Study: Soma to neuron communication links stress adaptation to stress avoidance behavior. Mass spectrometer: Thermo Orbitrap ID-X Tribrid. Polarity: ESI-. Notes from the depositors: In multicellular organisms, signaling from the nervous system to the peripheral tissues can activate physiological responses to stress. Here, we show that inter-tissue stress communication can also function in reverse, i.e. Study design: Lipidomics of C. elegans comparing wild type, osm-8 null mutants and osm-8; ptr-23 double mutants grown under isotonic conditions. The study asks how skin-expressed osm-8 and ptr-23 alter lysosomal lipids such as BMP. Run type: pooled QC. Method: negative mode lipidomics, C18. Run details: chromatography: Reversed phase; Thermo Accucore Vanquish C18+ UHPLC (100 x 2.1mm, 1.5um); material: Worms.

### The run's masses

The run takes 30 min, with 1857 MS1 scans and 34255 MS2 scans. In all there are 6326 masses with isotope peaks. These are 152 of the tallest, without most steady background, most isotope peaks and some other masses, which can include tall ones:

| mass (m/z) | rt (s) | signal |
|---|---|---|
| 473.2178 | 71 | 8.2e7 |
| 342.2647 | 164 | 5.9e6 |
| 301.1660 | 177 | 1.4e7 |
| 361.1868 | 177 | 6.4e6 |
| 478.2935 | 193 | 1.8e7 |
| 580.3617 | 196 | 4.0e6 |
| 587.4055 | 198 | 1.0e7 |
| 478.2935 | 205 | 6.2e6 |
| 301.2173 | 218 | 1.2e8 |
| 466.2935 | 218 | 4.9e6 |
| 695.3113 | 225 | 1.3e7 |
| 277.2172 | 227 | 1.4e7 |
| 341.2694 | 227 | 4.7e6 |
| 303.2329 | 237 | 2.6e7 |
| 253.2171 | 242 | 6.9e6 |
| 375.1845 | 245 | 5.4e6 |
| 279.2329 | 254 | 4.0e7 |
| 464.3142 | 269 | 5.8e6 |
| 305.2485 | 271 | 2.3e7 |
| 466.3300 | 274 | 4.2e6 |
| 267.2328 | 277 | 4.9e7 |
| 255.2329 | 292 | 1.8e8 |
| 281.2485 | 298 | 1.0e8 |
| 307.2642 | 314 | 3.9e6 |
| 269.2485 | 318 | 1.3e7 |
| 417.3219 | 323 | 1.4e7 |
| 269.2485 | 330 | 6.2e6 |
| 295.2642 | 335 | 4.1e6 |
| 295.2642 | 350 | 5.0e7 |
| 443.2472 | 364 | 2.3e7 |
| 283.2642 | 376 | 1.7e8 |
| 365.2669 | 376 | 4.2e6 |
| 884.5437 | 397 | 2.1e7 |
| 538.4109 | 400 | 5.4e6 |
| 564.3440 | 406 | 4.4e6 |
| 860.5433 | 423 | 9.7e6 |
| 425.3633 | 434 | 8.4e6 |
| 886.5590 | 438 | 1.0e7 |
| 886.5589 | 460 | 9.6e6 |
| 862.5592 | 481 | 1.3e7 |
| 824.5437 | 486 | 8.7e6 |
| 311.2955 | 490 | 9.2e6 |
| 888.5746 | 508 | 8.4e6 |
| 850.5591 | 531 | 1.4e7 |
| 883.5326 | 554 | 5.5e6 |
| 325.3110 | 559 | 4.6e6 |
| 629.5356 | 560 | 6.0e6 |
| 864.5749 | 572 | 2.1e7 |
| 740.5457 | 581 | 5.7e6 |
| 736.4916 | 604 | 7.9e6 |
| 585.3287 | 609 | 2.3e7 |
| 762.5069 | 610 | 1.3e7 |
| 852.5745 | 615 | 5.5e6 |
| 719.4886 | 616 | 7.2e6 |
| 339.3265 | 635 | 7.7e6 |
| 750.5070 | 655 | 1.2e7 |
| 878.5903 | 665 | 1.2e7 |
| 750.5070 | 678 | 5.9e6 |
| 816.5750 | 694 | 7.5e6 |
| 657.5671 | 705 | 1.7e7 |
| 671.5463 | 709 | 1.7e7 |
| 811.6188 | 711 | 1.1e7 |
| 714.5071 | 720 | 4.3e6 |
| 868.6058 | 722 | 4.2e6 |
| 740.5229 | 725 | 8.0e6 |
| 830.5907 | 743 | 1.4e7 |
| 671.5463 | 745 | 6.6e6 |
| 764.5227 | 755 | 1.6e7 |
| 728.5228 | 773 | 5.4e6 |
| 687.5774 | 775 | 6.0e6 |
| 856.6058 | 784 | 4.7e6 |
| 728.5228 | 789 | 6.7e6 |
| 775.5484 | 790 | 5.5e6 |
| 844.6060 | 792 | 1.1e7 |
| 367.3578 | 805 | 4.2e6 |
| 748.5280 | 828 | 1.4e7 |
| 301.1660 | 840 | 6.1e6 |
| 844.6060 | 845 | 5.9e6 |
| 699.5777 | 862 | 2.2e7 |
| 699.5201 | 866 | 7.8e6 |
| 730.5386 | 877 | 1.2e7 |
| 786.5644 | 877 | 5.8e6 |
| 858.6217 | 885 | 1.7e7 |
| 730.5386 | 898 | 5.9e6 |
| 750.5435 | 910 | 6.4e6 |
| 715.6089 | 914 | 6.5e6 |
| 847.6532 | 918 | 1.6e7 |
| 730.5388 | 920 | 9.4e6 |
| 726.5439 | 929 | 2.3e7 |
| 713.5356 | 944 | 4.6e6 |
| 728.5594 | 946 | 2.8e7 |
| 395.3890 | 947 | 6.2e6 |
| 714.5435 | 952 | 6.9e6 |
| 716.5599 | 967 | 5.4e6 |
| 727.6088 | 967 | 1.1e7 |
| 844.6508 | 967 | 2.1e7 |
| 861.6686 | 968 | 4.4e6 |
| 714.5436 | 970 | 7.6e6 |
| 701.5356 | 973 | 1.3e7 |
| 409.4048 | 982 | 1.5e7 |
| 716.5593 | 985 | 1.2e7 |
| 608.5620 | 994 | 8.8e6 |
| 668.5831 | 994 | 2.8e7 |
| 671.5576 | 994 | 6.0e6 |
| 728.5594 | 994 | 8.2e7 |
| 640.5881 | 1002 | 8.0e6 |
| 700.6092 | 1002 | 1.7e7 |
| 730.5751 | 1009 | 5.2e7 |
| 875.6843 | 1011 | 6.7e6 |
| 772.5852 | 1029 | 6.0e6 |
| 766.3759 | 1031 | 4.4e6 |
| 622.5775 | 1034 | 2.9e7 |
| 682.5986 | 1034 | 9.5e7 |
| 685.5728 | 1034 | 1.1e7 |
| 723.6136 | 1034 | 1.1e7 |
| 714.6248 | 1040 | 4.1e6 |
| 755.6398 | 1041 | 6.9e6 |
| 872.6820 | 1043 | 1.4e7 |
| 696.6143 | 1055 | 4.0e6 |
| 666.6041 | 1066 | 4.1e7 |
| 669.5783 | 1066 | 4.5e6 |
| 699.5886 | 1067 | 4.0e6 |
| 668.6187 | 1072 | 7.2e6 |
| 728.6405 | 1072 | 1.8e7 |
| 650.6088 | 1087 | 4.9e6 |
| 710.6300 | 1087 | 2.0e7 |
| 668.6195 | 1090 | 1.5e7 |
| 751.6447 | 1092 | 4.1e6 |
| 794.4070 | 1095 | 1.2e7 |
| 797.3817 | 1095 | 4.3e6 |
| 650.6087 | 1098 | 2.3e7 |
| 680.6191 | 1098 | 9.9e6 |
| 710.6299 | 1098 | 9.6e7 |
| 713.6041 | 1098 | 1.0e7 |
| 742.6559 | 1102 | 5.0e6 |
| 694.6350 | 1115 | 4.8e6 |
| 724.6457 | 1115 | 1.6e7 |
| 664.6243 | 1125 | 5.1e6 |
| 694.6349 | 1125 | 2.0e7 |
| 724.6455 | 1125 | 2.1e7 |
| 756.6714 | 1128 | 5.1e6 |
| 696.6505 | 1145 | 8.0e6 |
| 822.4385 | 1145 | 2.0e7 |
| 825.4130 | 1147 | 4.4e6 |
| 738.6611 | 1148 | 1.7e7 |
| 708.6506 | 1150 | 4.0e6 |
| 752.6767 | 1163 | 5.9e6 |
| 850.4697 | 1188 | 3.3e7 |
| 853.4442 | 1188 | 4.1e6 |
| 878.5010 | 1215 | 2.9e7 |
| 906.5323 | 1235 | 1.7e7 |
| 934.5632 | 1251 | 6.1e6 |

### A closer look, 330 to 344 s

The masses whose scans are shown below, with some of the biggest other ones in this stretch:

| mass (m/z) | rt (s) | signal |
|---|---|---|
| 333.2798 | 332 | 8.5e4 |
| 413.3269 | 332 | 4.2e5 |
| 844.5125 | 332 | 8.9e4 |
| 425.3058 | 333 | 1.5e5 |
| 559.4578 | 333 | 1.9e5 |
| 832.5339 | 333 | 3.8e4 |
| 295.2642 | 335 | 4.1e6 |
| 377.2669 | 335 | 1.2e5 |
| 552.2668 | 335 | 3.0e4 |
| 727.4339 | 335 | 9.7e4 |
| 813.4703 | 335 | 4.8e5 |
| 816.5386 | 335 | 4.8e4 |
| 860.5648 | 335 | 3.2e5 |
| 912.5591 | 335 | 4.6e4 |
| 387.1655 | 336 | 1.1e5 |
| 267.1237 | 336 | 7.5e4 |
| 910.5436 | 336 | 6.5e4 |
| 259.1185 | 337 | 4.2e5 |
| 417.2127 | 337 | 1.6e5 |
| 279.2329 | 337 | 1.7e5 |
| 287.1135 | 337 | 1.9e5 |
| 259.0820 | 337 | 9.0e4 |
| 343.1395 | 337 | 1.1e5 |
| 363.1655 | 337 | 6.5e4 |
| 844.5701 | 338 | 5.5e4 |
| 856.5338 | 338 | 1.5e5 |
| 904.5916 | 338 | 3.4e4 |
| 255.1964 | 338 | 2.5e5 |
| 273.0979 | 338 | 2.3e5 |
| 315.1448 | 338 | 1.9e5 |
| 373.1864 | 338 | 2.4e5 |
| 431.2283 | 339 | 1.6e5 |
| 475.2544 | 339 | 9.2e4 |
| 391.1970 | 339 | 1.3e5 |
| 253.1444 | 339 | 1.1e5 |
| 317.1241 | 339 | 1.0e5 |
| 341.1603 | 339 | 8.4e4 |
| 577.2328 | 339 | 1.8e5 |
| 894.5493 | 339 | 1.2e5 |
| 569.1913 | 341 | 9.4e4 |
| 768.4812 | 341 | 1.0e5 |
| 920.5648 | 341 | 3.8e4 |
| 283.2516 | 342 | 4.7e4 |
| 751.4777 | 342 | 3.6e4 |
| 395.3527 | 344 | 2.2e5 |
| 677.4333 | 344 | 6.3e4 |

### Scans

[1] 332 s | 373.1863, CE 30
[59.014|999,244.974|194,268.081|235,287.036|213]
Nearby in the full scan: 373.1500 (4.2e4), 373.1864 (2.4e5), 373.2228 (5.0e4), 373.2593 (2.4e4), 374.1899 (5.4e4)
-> Tentative composition C18H29O8-. Estimated probability 0.90.
Assigned peaks:
59.014 C2H3O2-

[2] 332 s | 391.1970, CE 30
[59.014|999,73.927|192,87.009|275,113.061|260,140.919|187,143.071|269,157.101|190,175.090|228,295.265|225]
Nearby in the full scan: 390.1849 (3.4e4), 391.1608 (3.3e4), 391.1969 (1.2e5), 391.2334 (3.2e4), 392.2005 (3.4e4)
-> Composition C18H31O9-; not identified further. This scan alone may not settle the call. Estimated probability 0.91.
Assigned peaks:
59.014 C2H3O2-
87.009 C3H3O3-
113.061 C6H9O2-
143.071 C7H11O3-

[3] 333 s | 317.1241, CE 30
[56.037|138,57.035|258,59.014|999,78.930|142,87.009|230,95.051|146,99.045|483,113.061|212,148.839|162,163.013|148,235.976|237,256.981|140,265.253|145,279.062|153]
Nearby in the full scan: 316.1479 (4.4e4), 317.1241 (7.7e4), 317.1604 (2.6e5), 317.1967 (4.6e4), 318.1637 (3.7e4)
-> Composition C14H21O8-; not identified further. This scan alone may not settle the call. Estimated probability 0.97. The spectrum may be mixed.
Assigned peaks:
57.035 C3H5O-
59.014 C2H3O2-
87.009 C3H3O3-
95.051 C6H7O-
99.045 C5H7O2-
113.061 C6H9O2-

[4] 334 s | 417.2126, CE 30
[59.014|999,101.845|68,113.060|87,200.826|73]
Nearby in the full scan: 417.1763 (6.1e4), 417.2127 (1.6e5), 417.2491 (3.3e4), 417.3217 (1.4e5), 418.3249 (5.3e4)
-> Tentative composition C20H33O9-. Estimated probability 0.85. The spectrum may be mixed.
Assigned peaks:
59.014 C2H3O2-
113.060 C6H9O2-

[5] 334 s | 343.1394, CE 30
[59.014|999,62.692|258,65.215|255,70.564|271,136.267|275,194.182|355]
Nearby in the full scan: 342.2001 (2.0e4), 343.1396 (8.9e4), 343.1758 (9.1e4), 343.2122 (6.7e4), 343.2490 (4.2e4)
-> Tentative composition C16H23O8-. This scan alone may not settle the call. Some main peaks are unassigned, so the spectrum may be mixed. The spectrum may be mixed.

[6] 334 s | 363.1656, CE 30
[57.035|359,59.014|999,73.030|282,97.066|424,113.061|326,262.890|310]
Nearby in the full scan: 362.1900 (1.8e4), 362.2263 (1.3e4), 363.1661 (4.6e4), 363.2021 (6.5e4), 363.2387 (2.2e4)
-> Tentative composition C16H27O9-. Estimated probability 0.62. The spectrum may be mixed.
Assigned peaks:
57.035 C3H5O-
59.014 C2H3O2-
73.030 C3H5O2-
97.066 C6H9O-
113.061 C6H9O2-

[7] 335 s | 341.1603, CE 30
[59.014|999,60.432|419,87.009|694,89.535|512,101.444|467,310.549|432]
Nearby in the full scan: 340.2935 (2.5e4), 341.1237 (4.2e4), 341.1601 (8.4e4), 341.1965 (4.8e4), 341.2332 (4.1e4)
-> Composition C17H25O7-; not identified further. The spectrum may be mixed.

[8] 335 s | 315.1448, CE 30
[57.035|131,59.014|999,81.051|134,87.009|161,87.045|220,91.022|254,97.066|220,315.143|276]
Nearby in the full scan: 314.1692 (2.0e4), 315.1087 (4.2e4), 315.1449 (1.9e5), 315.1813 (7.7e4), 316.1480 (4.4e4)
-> Tentative composition C15H23O7-. Estimated probability 0.79.
Assigned peaks:
57.035 C3H5O-
59.014 C2H3O2-
87.009 C3H3O3-
87.045 C4H7O2-
97.066 C6H9O-
315.143 C15H23O7- precursor

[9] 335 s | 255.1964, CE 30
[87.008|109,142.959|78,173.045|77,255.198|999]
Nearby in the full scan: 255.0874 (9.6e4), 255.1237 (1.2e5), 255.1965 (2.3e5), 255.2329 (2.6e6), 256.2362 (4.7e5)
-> Tentative composition C15H27O3-. The spectrum may be mixed.

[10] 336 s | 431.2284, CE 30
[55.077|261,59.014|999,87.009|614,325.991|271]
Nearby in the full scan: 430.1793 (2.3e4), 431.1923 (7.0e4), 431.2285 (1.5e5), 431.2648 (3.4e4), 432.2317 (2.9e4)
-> Composition C21H35O9-; not identified further. This scan alone may not settle the call. Estimated probability 0.98.
Assigned peaks:
59.014 C2H3O2-
87.009 C3H3O3-

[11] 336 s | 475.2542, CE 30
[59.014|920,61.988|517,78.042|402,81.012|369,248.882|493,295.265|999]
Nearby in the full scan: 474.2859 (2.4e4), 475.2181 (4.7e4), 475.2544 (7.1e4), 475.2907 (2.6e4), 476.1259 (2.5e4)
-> Composition C23H39O10-; not identified further. This scan alone may not settle the call. Estimated probability 0.92. The spectrum may be mixed.
Assigned peaks:
59.014 C2H3O2-
295.265 C19H35O2-

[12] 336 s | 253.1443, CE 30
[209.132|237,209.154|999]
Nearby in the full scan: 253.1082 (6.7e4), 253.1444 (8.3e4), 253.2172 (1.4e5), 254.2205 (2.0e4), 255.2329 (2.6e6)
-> Ion C14H21O4-, likely [M-H]- of C14H22O4; structure open. This scan alone may not settle the call. Estimated probability 0.72. The spectrum may be mixed.
Assigned peaks:
209.154 C13H21O2-
Ranked candidates for C14H22O4 [M-H]-:
C=C1C(=O)OC(CCCCCCCC)C1C(=O)O: 0.23
4-methyl-2-octyl-5-oxo-2H-furan-3-carboxylic acid, CCCCCCCCC1OC(=O)C(C)=C1C(=O)O: 0.04
not listed: 0.73

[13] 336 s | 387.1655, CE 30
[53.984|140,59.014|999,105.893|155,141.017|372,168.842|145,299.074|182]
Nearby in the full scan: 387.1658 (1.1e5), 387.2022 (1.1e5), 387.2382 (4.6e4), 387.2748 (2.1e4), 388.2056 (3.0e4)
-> Tentative composition C18H27O9-. Estimated probability 0.64. The spectrum may be mixed.
Assigned peaks:
59.014 C2H3O2-

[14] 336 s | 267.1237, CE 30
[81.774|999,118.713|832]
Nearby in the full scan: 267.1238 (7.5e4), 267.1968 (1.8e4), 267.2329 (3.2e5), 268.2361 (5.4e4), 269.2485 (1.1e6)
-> Tentative composition C14H19O5-. This ion alone may not settle the call. The spectrum may be mixed.

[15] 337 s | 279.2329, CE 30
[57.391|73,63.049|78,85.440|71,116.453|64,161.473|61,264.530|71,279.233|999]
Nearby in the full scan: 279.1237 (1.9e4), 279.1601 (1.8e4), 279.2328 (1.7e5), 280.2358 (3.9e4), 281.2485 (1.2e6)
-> Tentative composition C18H31O2-. This scan alone may not settle the call.

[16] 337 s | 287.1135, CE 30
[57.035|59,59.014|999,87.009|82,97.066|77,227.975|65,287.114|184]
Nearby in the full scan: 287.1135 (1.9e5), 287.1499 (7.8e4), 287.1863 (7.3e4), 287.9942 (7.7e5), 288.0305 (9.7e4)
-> Tentative composition C13H19O7-. Estimated probability 0.56.
Assigned peaks:
57.035 C3H5O-
59.014 C2H3O2-
87.009 C3H3O3-
97.066 C6H9O-
287.114 C13H19O7- precursor

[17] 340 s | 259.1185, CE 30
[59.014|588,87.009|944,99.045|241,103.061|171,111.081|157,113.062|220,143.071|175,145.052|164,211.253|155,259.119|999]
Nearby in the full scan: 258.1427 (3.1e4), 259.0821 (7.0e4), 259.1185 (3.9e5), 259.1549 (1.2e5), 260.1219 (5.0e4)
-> Composition C12H19O6-; not identified further. Estimated probability 1.00.
Assigned peaks:
59.014 C2H3O2-
87.009 C3H3O3-
99.045 C5H7O2-
111.081 C7H11O-
113.062 C6H9O2-
143.071 C7H11O3-
259.119 C12H19O6- precursor

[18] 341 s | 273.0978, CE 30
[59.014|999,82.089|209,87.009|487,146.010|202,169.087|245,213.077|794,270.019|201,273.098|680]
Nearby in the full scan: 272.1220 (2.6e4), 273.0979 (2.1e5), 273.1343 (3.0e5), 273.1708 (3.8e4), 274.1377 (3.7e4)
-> Composition C12H17O7-; not identified further. Estimated probability 0.99.
Assigned peaks:
59.014 C2H3O2-
87.009 C3H3O3-
169.087 C9H13O3-
213.077 C10H13O5-
273.098 C12H17O7- precursor

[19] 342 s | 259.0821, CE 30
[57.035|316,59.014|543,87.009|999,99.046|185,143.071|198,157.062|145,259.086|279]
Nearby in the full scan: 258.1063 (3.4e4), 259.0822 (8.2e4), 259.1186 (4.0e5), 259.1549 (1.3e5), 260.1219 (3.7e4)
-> Composition C11H15O7-; not identified further. Estimated probability 0.99.
Assigned peaks:
57.035 C3H5O-
59.014 C2H3O2-
87.009 C3H3O3-
99.046 C5H7O2-
143.071 C7H11O3-

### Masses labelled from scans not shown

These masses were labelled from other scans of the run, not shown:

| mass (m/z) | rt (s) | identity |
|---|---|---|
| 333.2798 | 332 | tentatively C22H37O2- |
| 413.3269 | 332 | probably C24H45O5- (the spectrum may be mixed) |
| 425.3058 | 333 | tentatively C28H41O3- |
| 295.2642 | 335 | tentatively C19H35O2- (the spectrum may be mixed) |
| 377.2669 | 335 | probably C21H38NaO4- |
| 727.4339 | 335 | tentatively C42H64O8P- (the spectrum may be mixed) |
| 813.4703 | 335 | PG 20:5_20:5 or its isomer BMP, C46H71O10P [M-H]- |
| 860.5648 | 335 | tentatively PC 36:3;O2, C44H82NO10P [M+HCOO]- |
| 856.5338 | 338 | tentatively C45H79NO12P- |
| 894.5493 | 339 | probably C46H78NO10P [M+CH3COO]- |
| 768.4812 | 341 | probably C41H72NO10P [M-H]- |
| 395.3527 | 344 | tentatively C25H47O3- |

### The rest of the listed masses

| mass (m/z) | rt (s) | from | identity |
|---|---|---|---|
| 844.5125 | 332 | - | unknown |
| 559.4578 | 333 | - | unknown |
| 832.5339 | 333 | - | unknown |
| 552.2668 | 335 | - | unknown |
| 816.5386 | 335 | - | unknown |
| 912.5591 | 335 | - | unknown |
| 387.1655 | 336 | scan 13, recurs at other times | tentatively C18H27O9- (the spectrum may be mixed) (perhaps background, or a peak's tail) |
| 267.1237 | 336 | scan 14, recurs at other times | tentatively C14H19O5- (the spectrum may be mixed) (perhaps background, or a peak's tail) |
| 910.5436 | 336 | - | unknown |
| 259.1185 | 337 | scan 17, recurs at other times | C12H19O6- (perhaps background, or a peak's tail) |
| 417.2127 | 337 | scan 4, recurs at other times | tentatively C20H33O9- (the spectrum may be mixed) (perhaps background, or a peak's tail) |
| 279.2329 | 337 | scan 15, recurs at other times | tentatively C18H31O2- (perhaps background, or a peak's tail) |
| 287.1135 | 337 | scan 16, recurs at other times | tentatively C13H19O7- (perhaps background, or a peak's tail) |
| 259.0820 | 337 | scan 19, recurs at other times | C11H15O7- (perhaps background, or a peak's tail) |
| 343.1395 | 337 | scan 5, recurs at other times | tentatively C16H23O8- (the spectrum may be mixed) (perhaps background, or a peak's tail) |
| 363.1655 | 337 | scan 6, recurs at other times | tentatively C16H27O9- (the spectrum may be mixed) (perhaps background, or a peak's tail) |
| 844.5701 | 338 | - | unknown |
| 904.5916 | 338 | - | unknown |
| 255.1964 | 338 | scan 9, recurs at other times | tentatively C15H27O3- (the spectrum may be mixed) (perhaps background, or a peak's tail) |
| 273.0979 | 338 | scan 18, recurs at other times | C12H17O7- (perhaps background, or a peak's tail) |
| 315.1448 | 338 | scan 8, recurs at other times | tentatively C15H23O7- (perhaps background, or a peak's tail) |
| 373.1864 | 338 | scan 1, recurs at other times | tentatively C18H29O8- (perhaps background, or a peak's tail) |
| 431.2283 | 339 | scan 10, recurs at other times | probably C21H35O9- (perhaps background, or a peak's tail) |
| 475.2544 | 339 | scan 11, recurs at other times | probably C23H39O10- (the spectrum may be mixed) (perhaps background, or a peak's tail) |
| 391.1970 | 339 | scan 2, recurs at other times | probably C18H31O9- (perhaps background, or a peak's tail) |
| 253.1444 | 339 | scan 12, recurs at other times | probably C14H22O4 [M-H]- (the spectrum may be mixed) (perhaps background, or a peak's tail) |
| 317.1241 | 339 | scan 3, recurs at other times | probably C14H21O8- (the spectrum may be mixed) (perhaps background, or a peak's tail) |
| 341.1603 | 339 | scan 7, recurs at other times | probably C17H25O7- (the spectrum may be mixed) (perhaps background, or a peak's tail) |
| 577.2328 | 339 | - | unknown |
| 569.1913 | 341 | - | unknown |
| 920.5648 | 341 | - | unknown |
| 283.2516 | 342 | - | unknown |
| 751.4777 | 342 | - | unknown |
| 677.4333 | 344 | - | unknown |